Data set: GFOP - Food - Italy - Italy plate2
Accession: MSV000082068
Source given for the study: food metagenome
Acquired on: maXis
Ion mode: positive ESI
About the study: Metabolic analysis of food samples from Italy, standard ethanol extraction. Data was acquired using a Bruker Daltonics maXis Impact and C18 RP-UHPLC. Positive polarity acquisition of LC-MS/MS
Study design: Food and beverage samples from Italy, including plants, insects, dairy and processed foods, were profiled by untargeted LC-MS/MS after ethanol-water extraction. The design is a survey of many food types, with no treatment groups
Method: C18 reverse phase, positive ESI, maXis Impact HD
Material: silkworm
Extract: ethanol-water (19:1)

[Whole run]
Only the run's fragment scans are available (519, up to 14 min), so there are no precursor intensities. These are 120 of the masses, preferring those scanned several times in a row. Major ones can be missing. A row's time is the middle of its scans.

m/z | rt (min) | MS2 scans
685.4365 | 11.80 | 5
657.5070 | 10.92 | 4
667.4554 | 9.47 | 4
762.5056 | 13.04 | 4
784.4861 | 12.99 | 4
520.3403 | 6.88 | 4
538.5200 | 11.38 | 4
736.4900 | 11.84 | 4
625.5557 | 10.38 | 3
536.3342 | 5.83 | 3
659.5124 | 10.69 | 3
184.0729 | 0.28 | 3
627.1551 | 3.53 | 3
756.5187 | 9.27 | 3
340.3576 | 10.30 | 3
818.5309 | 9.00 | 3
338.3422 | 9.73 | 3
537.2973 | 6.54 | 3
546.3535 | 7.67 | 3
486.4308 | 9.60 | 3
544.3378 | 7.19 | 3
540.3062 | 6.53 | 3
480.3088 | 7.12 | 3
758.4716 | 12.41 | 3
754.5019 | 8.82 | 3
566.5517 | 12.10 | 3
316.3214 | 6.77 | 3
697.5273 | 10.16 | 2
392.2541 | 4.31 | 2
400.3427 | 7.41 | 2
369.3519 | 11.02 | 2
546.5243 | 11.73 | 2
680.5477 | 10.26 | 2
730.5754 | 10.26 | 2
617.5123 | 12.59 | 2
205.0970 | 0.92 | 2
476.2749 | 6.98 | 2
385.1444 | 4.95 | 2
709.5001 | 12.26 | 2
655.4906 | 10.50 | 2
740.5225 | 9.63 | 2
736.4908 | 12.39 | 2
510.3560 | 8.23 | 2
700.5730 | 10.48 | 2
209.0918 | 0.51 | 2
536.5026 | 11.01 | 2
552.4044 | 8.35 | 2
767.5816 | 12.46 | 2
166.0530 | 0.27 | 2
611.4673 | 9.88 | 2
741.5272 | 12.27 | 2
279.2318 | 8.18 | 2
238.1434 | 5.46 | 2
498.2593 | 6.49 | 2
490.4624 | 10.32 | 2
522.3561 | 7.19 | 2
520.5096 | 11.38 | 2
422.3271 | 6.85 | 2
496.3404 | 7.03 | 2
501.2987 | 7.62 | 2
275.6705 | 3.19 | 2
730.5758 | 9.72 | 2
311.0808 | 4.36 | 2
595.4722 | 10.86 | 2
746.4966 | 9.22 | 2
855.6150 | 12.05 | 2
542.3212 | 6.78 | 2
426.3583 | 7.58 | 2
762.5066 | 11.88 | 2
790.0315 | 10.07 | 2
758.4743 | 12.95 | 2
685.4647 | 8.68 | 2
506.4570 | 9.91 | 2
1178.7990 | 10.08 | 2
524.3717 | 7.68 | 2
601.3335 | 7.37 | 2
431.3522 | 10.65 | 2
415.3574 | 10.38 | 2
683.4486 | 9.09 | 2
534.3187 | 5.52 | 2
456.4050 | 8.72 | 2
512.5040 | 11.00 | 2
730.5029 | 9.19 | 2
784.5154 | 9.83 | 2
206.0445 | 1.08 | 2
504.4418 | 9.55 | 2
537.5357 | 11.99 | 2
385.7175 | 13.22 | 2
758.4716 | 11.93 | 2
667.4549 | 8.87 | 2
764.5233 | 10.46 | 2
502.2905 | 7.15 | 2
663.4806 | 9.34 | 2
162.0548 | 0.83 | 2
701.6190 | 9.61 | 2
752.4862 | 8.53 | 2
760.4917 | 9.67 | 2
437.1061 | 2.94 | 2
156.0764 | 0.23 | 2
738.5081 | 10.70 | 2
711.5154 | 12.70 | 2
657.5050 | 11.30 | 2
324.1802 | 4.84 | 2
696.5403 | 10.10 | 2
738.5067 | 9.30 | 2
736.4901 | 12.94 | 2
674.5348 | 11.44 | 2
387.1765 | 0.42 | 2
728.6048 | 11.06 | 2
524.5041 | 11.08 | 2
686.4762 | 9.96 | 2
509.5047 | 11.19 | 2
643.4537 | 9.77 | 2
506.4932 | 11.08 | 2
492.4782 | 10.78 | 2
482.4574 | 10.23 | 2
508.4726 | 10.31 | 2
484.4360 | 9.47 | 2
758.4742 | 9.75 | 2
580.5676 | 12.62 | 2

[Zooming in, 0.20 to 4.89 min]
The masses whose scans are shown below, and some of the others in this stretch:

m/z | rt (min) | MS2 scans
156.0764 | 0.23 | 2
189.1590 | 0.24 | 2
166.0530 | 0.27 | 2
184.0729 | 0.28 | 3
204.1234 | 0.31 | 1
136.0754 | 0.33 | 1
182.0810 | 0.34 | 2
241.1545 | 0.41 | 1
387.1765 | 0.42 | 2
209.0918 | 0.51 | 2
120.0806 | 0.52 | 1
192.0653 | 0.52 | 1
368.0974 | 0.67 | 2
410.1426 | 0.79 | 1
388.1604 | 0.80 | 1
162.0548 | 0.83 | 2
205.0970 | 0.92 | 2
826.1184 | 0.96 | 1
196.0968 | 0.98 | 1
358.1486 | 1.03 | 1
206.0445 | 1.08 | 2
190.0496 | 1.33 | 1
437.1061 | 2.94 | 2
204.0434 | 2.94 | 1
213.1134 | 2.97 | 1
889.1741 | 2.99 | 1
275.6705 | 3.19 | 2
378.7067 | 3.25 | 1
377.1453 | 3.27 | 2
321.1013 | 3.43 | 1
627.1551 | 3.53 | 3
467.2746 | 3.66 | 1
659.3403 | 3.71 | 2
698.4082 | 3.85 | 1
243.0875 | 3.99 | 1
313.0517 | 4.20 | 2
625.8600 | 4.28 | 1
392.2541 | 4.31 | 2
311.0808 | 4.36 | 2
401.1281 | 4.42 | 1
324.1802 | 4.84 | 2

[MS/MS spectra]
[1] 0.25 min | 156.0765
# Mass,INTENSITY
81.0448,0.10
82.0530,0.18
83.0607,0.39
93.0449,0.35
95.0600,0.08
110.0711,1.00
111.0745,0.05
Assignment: Putatively histidine (C6H9N3O2, [M+H]+): NC(Cc1cnc[nH]1)C(=O)O.
Annotated peaks: m/z 81.0448 C4H5N2+ (piece *Cc1cnc[nH]1); m/z 83.0607 C4H7N2+ (piece *Cc1cnc[nH]1); m/z 93.0449 C5H5N2+ loss of CH5NO2; m/z 95.0600 C5H7N2+ loss of CH3NO2; m/z 110.0711 C5H8N3+ histidine immonium

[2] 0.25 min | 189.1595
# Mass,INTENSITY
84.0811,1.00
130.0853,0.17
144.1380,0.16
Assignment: Nepsilon,nepsilon,nepsilon-trimethyllysine, C9H20N2O2, [M+H]+, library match (level 2). SMILES C[N+](C)(C)CCCCC(N)C(=O)[O-].
Annotated peaks: m/z 84.0811 C5H10N+ loss of C4H11NO2; m/z 130.0853 C6H12NO2+ loss of C3H9N; m/z 144.1380 C8H18NO+ loss of CH3NO

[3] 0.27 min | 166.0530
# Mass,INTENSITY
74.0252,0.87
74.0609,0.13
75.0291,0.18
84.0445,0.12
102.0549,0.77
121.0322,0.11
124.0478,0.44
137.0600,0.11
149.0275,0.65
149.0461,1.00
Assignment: Tentative composition C5H12NO3S+. The call may need more than this one scan. Some main peaks are unassigned, so the spectrum may be mixed.

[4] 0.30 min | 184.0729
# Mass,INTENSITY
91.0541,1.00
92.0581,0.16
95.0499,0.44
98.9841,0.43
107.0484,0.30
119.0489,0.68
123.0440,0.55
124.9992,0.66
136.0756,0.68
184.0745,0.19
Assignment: Tentative composition C5H15NO4P+. A better scan would help confirm this.
Annotated peaks: m/z 98.9841 H4O4P+ loss of C5H11N; m/z 124.9992 C2H6O4P+ loss of C3H9N; m/z 184.0745 C5H15NO4P+ precursor

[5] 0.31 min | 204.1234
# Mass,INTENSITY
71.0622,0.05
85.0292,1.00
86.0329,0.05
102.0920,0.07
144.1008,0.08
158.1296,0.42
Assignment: Ion formula C9H18NO4+; adduct and structure open.
Annotated peaks: m/z 85.0292 C4H5O2+ loss of C5H13NO2; m/z 102.0920 C5H12NO+ loss of C4H6O3; m/z 144.1008 C7H14NO2+ loss of C2H4O2

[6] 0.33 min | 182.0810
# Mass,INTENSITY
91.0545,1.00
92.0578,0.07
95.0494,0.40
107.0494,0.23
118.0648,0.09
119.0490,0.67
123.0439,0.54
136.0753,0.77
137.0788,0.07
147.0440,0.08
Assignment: Level 2: Tyrosine | C9H11NO3 | [M+H]+ | NC(Cc1ccc(O)cc1)C(=O)O.
Annotated peaks: m/z 91.0545 C7H7+ benzyl/tropylium; m/z 95.0494 C6H7O+ (piece *c1ccc(O)cc1); m/z 107.0494 C7H7O+ hydroxybenzyl; m/z 118.0648 C8H8N+ loss of CH2O2 + H2O; m/z 119.0490 C8H7O+ loss of CH5NO2; m/z 123.0439 C7H7O2+ loss of C2H5NO; m/z 136.0753 C8H10NO+ tyrosine immonium; m/z 147.0440 C9H7O2+ loss of H2O + NH3

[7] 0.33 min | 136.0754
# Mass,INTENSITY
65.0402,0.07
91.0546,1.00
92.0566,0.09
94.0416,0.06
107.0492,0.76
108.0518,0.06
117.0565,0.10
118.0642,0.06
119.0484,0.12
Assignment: Ion formula C8H10NO+; adduct and structure open. May be an in-source fragment.
Annotated peaks: m/z 91.0546 C7H7+ loss of CH3NO; m/z 107.0492 C7H7O+ loss of CH3N; m/z 117.0565 C8H7N+•; m/z 118.0642 C8H8N+ loss of H2O; m/z 119.0484 C8H7O+ loss of NH3

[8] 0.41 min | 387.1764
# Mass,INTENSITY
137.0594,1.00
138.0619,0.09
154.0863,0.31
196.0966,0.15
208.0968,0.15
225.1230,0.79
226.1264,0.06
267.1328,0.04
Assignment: Ion C17H27N2O8+, likely [M+H]+ of C17H26N2O8; structure open.
Annotated peaks: m/z 137.0594 C8H9O2+; m/z 154.0863 C8H12NO2+; m/z 196.0966 C10H14NO3+ loss of C7H13NO5; m/z 208.0968 C11H14NO3+ loss of C6H13NO5; m/z 225.1230 C11H17N2O3+ loss of C6H10O5; m/z 267.1328 C13H19N2O4+ loss of C4H8O4
Structure candidates for C17H26N2O8 [M+H]+, most likely first: O=C(CCNC1OC(CO)C(O)C(O)C1O)NCCc1ccc(O)c(O)c1 (in silico) (8%); NCCC(=O)NCCc1ccc(O)c(OC2OC(CO)C(O)C(O)C2O)c1 (in silico) (4%); other (88%)

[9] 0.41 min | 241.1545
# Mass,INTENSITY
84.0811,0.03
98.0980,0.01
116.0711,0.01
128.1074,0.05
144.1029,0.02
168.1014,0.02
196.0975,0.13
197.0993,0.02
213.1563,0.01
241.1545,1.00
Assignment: Ion formula C12H21N2O3+; adduct and structure open.
Annotated peaks: m/z 84.0811 C5H10N+ loss of C7H11NO3; m/z 116.0711 C5H10NO2+ loss of C7H11NO; m/z 128.1074 C7H14NO+ loss of C5H7NO2; m/z 168.1014 C9H14NO2+ loss of C3H7NO; m/z 196.0975 C10H14NO3+ loss of C2H7N; m/z 241.1545 C12H21N2O3+ precursor

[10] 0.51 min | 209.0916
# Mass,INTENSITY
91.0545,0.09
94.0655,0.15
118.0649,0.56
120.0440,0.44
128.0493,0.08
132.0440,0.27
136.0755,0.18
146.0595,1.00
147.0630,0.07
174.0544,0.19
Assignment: Level 2: Kynurenine | C10H12N2O3 | [M+H]+ | Nc1ccccc1C(=O)CC(N)C(=O)O.
Annotated peaks: m/z 91.0545 C7H7+ loss of C3H6N2O3; m/z 94.0655 C6H8N+ (piece *c1ccccc1N); m/z 118.0649 C8H8N+ loss of C2H5NO3; m/z 120.0440 C7H6NO+ (piece *C(=O)c1ccccc1N); m/z 128.0493 C9H6N+; m/z 132.0440 C8H6NO+ loss of C2H7NO2; m/z 136.0755 C8H10NO+ (piece *CC(=O)c1ccccc1N); m/z 146.0595 C9H8NO+ loss of CH5NO2; m/z 174.0544 C10H8NO2+ loss of H2O + NH3

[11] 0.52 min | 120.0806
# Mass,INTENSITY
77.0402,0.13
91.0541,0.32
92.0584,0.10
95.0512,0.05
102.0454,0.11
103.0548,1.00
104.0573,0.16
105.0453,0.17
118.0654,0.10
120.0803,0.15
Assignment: Ion formula C8H10N+; adduct and structure open.
Annotated peaks: m/z 91.0541 C7H7+ loss of CH3N; m/z 102.0454 C8H6+•; m/z 103.0548 C8H7+ loss of NH3; m/z 120.0803 C8H10N+ precursor

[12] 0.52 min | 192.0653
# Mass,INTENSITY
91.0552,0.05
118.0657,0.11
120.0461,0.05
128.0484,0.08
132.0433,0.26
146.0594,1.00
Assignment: [M+H]+ of (2-oxo-2,3-dihydro-1H-indol-3-yl)acetic acid (C10H9NO3); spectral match. O=C(O)CC1C(=O)Nc2ccccc21 Alternative with the same formula: O=C(O)Cc1c(O)[nH]c2ccccc12.
Annotated peaks: m/z 118.0657 C8H8N+ loss of C2H2O3; m/z 146.0594 C9H8NO+ loss of CH2O2

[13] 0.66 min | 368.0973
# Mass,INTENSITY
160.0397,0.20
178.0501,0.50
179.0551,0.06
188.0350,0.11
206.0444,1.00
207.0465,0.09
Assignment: Ion formula C16H18NO9+; adduct and structure open.
Annotated peaks: m/z 160.0397 C9H6NO2+; m/z 178.0501 C9H8NO3+ loss of C7H10O6; m/z 188.0350 C10H6NO3+ loss of C6H12O6; m/z 206.0444 C10H8NO4+ loss of C6H10O5

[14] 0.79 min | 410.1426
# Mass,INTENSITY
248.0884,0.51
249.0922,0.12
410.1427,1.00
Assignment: Ion C17H25NNaO9+, likely [M+Na]+ of C17H25NO9; structure open. This ion alone may not settle the call.
Annotated peaks: m/z 248.0884 C11H15NNaO4+ loss of C6H10O5; m/z 410.1427 C17H25NNaO9+ precursor

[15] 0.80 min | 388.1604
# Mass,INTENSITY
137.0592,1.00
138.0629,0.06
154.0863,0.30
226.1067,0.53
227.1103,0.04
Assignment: Elutes with scan 14, and together they fit one molecule, C17H25NO9, as [M+Na]+ there and [M+H]+ here. The ion is then C17H26NO9+.
Annotated peaks: m/z 137.0592 C8H9O2+; m/z 154.0863 C8H12NO2+; m/z 226.1067 C11H16NO4+ loss of C6H10O5
Structure candidates for C17H25NO9 [M+H]+, most likely first: O=C(CCOC1OC(CO)C(O)C(O)C1O)NCCc1ccc(O)c(O)c1 (in silico) (19%); other (81%)

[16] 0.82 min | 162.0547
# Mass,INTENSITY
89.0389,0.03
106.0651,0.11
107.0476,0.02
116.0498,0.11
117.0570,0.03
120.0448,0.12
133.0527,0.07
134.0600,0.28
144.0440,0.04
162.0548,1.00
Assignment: Ion C9H8NO2+, likely [M+H]+ of C9H7NO2; structure open.
Annotated peaks: m/z 89.0389 C7H5+ loss of C2H3NO2; m/z 106.0651 C7H8N+ loss of C2O2; m/z 116.0498 C8H6N+ loss of CH2O2; m/z 117.0570 C8H7N+•; m/z 120.0448 C7H6NO+ loss of C2H2O; m/z 133.0527 C8H7NO+•; m/z 134.0600 C8H8NO+ loss of CO; m/z 144.0440 C9H6NO+ loss of H2O; m/z 162.0548 C9H8NO2+ precursor

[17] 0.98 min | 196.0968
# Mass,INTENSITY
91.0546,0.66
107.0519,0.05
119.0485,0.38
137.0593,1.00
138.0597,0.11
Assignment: Ion formula C10H14NO3+; adduct and structure open.
Annotated peaks: m/z 91.0546 C7H7+ loss of C3H7NO3; m/z 119.0485 C8H7O+ loss of C2H7NO2; m/z 137.0593 C8H9O2+ loss of C2H5NO

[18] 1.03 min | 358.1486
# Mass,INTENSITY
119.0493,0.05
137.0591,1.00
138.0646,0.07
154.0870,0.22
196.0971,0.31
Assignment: Ion C16H24NO8+, likely [M+H]+ of C16H23NO8; structure open.
Annotated peaks: m/z 119.0493 C8H7O+; m/z 137.0591 C8H9O2+; m/z 154.0870 C8H12NO2+; m/z 196.0971 C10H14NO3+ loss of C6H10O5
Structure candidates for C16H23NO8 [M+H]+, most likely first: CC(=O)NCCc1ccc(O)c(OC2OC(CO)C(O)C(O)C2O)c1 (in silico) (12%); CC(=O)NCCc1ccc(OC2OC(CO)C(O)C(O)C2O)c(O)c1 (in silico) (7%); other (81%)

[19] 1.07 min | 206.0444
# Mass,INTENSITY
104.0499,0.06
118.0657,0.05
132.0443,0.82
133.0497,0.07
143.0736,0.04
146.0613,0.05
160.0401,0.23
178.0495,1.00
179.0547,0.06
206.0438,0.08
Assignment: Putatively xanthurenic acid (C10H7NO4, [M+H]+): O=C(O)c1cc(=O)c2cccc(O)c2[nH]1.
Annotated peaks: m/z 104.0499 C7H6N+ loss of C3H2O4; m/z 132.0443 C8H6NO+ loss of C2H2O3; m/z 160.0401 C9H6NO2+ loss of CH2O2; m/z 178.0495 C9H8NO3+ loss of CO; m/z 206.0438 C10H8NO4+ precursor

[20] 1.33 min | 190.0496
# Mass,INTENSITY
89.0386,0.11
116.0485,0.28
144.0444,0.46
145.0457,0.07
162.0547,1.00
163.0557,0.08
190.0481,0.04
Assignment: [M+H]+ of C10H7NO3, probably Kynurenic acid, O=C(O)c1cc(=O)c2ccccc2[nH]1.
Annotated peaks: m/z 89.0386 C7H5+ loss of C3H3NO3; m/z 116.0485 C8H6N+ loss of C2H2O3; m/z 144.0444 C9H6NO+ loss of CH2O2; m/z 162.0547 C9H8NO2+ loss of CO; m/z 190.0481 C10H8NO3+ precursor
Structure candidates for C10H7NO3 [M+H]+, most likely first: Kynurenic acid, O=C(O)c1cc(=O)c2ccccc2[nH]1 (79%); 8-hydroxy-2-quinolinecarboxylic acid, O=C(O)c1ccc2cccc(O)c2n1 (5%); other (16%)

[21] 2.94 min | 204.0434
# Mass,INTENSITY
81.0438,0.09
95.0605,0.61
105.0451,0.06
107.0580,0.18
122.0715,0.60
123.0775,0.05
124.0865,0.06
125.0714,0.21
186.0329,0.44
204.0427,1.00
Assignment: Ion formula C6H10N3O3S+; adduct and structure open.
Annotated peaks: m/z 81.0438 C4H5N2+ loss of C2H5NO3S; m/z 95.0605 C5H7N2+ loss of CH3NO3S; m/z 105.0451 C6H5N2+; m/z 122.0715 C6H8N3+ loss of H2O3S; m/z 124.0865 C6H10N3+ loss of SO3; m/z 125.0714 C6H9N2O+ loss of HNO2S; m/z 186.0329 C6H8N3O2S+ loss of H2O; m/z 204.0427 C6H10N3O3S+ precursor

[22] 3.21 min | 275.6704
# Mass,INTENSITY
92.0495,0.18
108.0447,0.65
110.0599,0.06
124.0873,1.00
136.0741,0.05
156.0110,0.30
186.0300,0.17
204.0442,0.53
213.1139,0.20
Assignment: Unassigned.

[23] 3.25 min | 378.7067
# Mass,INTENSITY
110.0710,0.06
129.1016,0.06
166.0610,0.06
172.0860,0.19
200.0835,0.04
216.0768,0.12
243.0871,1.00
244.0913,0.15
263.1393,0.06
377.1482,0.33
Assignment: Low-mass fragments fit 172.0860 C10H10N3+, 110.0710 C5H8N3+.

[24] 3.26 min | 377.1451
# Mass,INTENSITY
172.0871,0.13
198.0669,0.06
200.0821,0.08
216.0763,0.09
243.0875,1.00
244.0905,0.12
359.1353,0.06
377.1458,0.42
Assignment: [M+H]+ of Riboflavin (C17H20N4O6); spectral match. Cc1cc2nc3c(=O)[nH]c(=O)nc-3n(CC(O)C(O)C(O)CO)c2cc1C.
Annotated peaks: m/z 172.0871 C10H10N3+; m/z 198.0669 C11H8N3O+ loss of C6H13NO5; m/z 200.0821 C11H10N3O+ loss of C6H11NO5; m/z 359.1353 C17H19N4O5+ loss of H2O; m/z 377.1458 C17H21N4O6+ precursor

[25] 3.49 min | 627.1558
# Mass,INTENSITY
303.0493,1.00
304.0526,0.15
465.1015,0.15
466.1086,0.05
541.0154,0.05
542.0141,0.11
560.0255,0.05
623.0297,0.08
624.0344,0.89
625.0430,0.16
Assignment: Ion formula C27H31O17+; adduct and structure open.

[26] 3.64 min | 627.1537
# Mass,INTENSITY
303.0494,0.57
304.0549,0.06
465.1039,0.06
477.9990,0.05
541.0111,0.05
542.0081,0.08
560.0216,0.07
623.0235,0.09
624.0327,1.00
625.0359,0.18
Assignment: Tentative composition C27H31O17+. A better scan would help confirm this. Some main peaks are unassigned, so the spectrum may be mixed.

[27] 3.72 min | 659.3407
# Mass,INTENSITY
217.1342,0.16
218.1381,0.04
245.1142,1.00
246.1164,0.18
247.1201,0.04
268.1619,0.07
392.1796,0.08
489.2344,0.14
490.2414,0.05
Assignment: [M+H]+ of C32H46N6O9; probably CC(NC(=O)C(N)C(C)C)C(=O)N1CCCC1C(=O)NC(Cc1ccccc1)C(=O)N1CCCC1C(=O)NC(CCC(=O)O)C(=O)O or a near isomer.
Annotated peaks: m/z 217.1342 C13H17N2O+; m/z 268.1619 C8H22N5O5+; m/z 489.2344 C24H33N4O7+ loss of C8H14N2O2; m/z 490.2414 C26H36NO8+ loss of C6H11N5O

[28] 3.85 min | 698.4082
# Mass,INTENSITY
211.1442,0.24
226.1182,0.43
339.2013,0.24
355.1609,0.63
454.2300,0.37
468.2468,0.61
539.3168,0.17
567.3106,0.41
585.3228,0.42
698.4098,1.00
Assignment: Ion C32H56N7O10+, likely [M+H]+ of C32H55N7O10; structure open.
Annotated peaks: m/z 211.1442 C11H19N2O2+; m/z 226.1182 C10H16N3O3+; m/z 454.2300 C20H32N5O7+; m/z 539.3168 C25H43N6O7+ loss of C7H13NO3; m/z 567.3106 C26H43N6O8+ loss of C6H13NO2; m/z 585.3228 C26H45N6O9+ loss of C6H11NO; m/z 698.4098 C32H56N7O10+ precursor

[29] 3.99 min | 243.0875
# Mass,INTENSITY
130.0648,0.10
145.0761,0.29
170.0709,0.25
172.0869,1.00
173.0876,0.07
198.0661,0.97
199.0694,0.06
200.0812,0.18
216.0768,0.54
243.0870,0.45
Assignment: Level 2: lumichrome | C12H10N4O2 | [M+H]+ | c1(=O)[nH]c(=O)c2nc3cc(C)c(C)cc3nc2[nH]1.
Annotated peaks: m/z 130.0648 C9H8N+ loss of C3H3N3O2; m/z 145.0761 C9H9N2+ loss of C3H2N2O2; m/z 170.0709 C10H8N3+ loss of C2H3NO2; m/z 172.0869 C10H10N3+ loss of C2HNO2; m/z 198.0661 C11H8N3O+ loss of CH3NO; m/z 200.0812 C11H10N3O+ loss of HNCO; m/z 216.0768 C11H10N3O2+ loss of HCN; m/z 243.0870 C12H11N4O2+ precursor

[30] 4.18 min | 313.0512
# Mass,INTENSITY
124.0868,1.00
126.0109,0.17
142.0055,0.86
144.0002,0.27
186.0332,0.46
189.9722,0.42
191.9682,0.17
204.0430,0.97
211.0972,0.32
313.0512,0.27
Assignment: Tentatively Cc1cc(C)nc(NS(=O)(=O)c2ccc(N)c(Cl)c2)n1 (C12H13ClN4O2S, [M+H]+).
Annotated peaks: m/z 124.0868 C6H10N3+ loss of C6H4ClNO2S; m/z 126.0109 C6H5ClN+ loss of C6H9N3O2S; m/z 142.0055 C6H5ClNO+ loss of C6H9N3OS; m/z 186.0332 C6H8N3O2S+ loss of C6H6ClN; m/z 189.9722 C6H5ClNO2S+ loss of C6H9N3; m/z 211.0972 C12H11N4+; m/z 313.0512 C12H14ClN4O2S+ precursor
Structure candidates for C12H13ClN4O2S [M+H]+, most likely first: Cc1cc(C)nc(NS(=O)(=O)c2ccc(N)c(Cl)c2)n1 (65%); Cc1cc(C)nc(NS(=O)(=O)c2ccc(N)cc2Cl)n1 (5%); other (30%)

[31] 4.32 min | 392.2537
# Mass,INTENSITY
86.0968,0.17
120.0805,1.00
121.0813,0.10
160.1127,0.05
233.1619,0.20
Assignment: Tentatively Phe-Leu-Ile, CCC(C)C(NC(=O)C(CC(C)C)NC(=O)C(N)Cc1ccccc1)C(=O)O or a related isomer (C21H33N3O4, [M+H]+).
Annotated peaks: m/z 86.0968 C5H12N+; m/z 120.0805 C8H10N+; m/z 160.1127 C11H14N+

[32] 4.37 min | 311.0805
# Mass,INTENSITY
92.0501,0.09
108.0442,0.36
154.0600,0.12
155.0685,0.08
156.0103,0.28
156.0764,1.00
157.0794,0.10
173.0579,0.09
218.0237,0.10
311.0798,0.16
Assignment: [M+H]+ of C12H14N4O4S, probably Sulfadimethoxine, COc1cc(NS(=O)(=O)c2ccc(N)cc2)nc(OC)n1.
Annotated peaks: m/z 92.0501 C6H6N+ (piece *c1ccc(N)cc1); m/z 108.0442 C6H6NO+; m/z 154.0600 C6H8N3O2+ (piece *Nc1cc(OC)nc(OC)n1); m/z 156.0103 C4H4N4OS+•; m/z 156.0764 C6H10N3O2+ (piece *Nc1cc(OC)nc(OC)n1); m/z 218.0237 C6H8N3O4S+ (piece *S(=O)(=O)Nc1cc(OC)nc(OC)n1); m/z 311.0798 C12H15N4O4S+ precursor
Structure candidates for C12H14N4O4S [M+H]+, most likely first: Sulfadimethoxine, COc1cc(NS(=O)(=O)c2ccc(N)cc2)nc(OC)n1 (78%); sulphamoprine, COc1cc(OC)nc(NS(=O)(=O)c2ccc(N)cc2)n1 (9%); Sulfadoxine, COc1ncnc(NS(=O)(=O)c2ccc(N)cc2)c1OC (5%); other (8%)

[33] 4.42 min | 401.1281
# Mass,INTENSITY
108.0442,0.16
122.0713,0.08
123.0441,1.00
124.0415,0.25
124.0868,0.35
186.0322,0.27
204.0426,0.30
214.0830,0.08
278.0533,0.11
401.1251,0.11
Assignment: Low-mass fragments fit 124.0868 C6H10N3+, 123.0441 C7H7O2+.

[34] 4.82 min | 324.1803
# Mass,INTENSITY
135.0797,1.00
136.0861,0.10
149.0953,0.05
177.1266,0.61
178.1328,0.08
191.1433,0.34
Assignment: Tentative composition C17H26NO5+.
Annotated peaks: m/z 135.0797 C9H11O+ loss of C8H15NO4; m/z 149.0953 C10H13O+ loss of C7H13NO4; m/z 177.1266 C12H17O+ loss of C5H9NO4; m/z 191.1433 C13H19O+ loss of C4H7NO4

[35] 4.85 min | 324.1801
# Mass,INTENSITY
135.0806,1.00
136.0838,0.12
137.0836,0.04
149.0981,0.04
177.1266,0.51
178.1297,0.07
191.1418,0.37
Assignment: Tentative composition C17H26NO5+.
Annotated peaks: m/z 135.0806 C9H11O+ loss of C8H15NO4; m/z 177.1266 C12H17O+ loss of C5H9NO4

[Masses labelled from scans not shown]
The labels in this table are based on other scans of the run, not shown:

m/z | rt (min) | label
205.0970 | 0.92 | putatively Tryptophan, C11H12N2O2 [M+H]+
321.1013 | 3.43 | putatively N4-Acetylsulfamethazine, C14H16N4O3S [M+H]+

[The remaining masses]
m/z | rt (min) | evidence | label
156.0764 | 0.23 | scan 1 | putatively histidine, C6H9N3O2 [M+H]+
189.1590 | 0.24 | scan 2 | putatively Nepsilon,nepsilon,nepsilon-trimethyllysine, C9H20N2O2 [M+H]+
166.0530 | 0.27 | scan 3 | tentatively C5H12NO3S+ (the spectrum may be mixed)
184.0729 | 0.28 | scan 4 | tentatively C5H15NO4P+
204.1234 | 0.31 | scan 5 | C9H18NO4+
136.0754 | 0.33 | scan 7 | C8H10NO+
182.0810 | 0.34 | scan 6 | putatively Tyrosine, C9H11NO3 [M+H]+
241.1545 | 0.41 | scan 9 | C12H21N2O3+
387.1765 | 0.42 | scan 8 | probably C17H26N2O8 [M+H]+
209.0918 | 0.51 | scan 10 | putatively Kynurenine, C10H12N2O3 [M+H]+
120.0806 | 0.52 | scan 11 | C8H10N+
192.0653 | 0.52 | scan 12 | putatively (2-oxo-2,3-dihydro-1H-indol-3-yl)acetic acid or an isomer, C10H9NO3 [M+H]+
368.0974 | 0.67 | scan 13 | C16H18NO9+
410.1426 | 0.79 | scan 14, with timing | probably [M+Na]+ of the molecule that gives 388.1604 (C17H25NO9)
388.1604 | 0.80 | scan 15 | probably C17H25NO9 [M+H]+
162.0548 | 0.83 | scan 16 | probably C9H7NO2 [M+H]+
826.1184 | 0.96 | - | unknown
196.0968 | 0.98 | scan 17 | C10H14NO3+
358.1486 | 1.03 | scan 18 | probably C16H23NO8 [M+H]+
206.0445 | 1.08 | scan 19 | putatively xanthurenic acid, C10H7NO4 [M+H]+
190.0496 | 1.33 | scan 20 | likely Kynurenic acid, C10H7NO3 [M+H]+
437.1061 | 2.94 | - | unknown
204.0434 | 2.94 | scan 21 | C6H10N3O3S+
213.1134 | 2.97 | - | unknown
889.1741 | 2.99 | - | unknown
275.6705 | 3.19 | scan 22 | unknown
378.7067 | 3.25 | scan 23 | unknown
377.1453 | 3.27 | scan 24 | putatively Riboflavin, C17H20N4O6 [M+H]+
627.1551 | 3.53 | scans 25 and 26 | probably C27H31O17+
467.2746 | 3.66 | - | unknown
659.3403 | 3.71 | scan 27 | likely CC(NC(=O)C(N)C(C)C)C(=O)N1CCCC1C(=O)NC(Cc1ccccc1)C(=O)N1CCCC1C(=O)NC(CCC(=O)O)C(=O)O or an isomer, C32H46N6O9 [M+H]+
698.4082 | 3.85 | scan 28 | probably C32H55N7O10 [M+H]+
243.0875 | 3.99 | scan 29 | putatively lumichrome, C12H10N4O2 [M+H]+
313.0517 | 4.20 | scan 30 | tentatively Cc1cc(C)nc(NS(=O)(=O)c2ccc(N)c(Cl)c2)n1, C12H13ClN4O2S [M+H]+, often an added standard
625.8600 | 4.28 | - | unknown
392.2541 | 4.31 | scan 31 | tentatively Phe-Leu-Ile or an isomer, C21H33N3O4 [M+H]+
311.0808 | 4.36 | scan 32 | likely Sulfadimethoxine, C12H14N4O4S [M+H]+, often an added standard
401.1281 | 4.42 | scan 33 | unknown
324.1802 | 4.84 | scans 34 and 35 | tentatively C17H26NO5+

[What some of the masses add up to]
- At 0.80 min, 2 masses probably come from one molecule, C17H25NO9: 388.1604 [M+H]+ and 410.1426 [M+Na]+.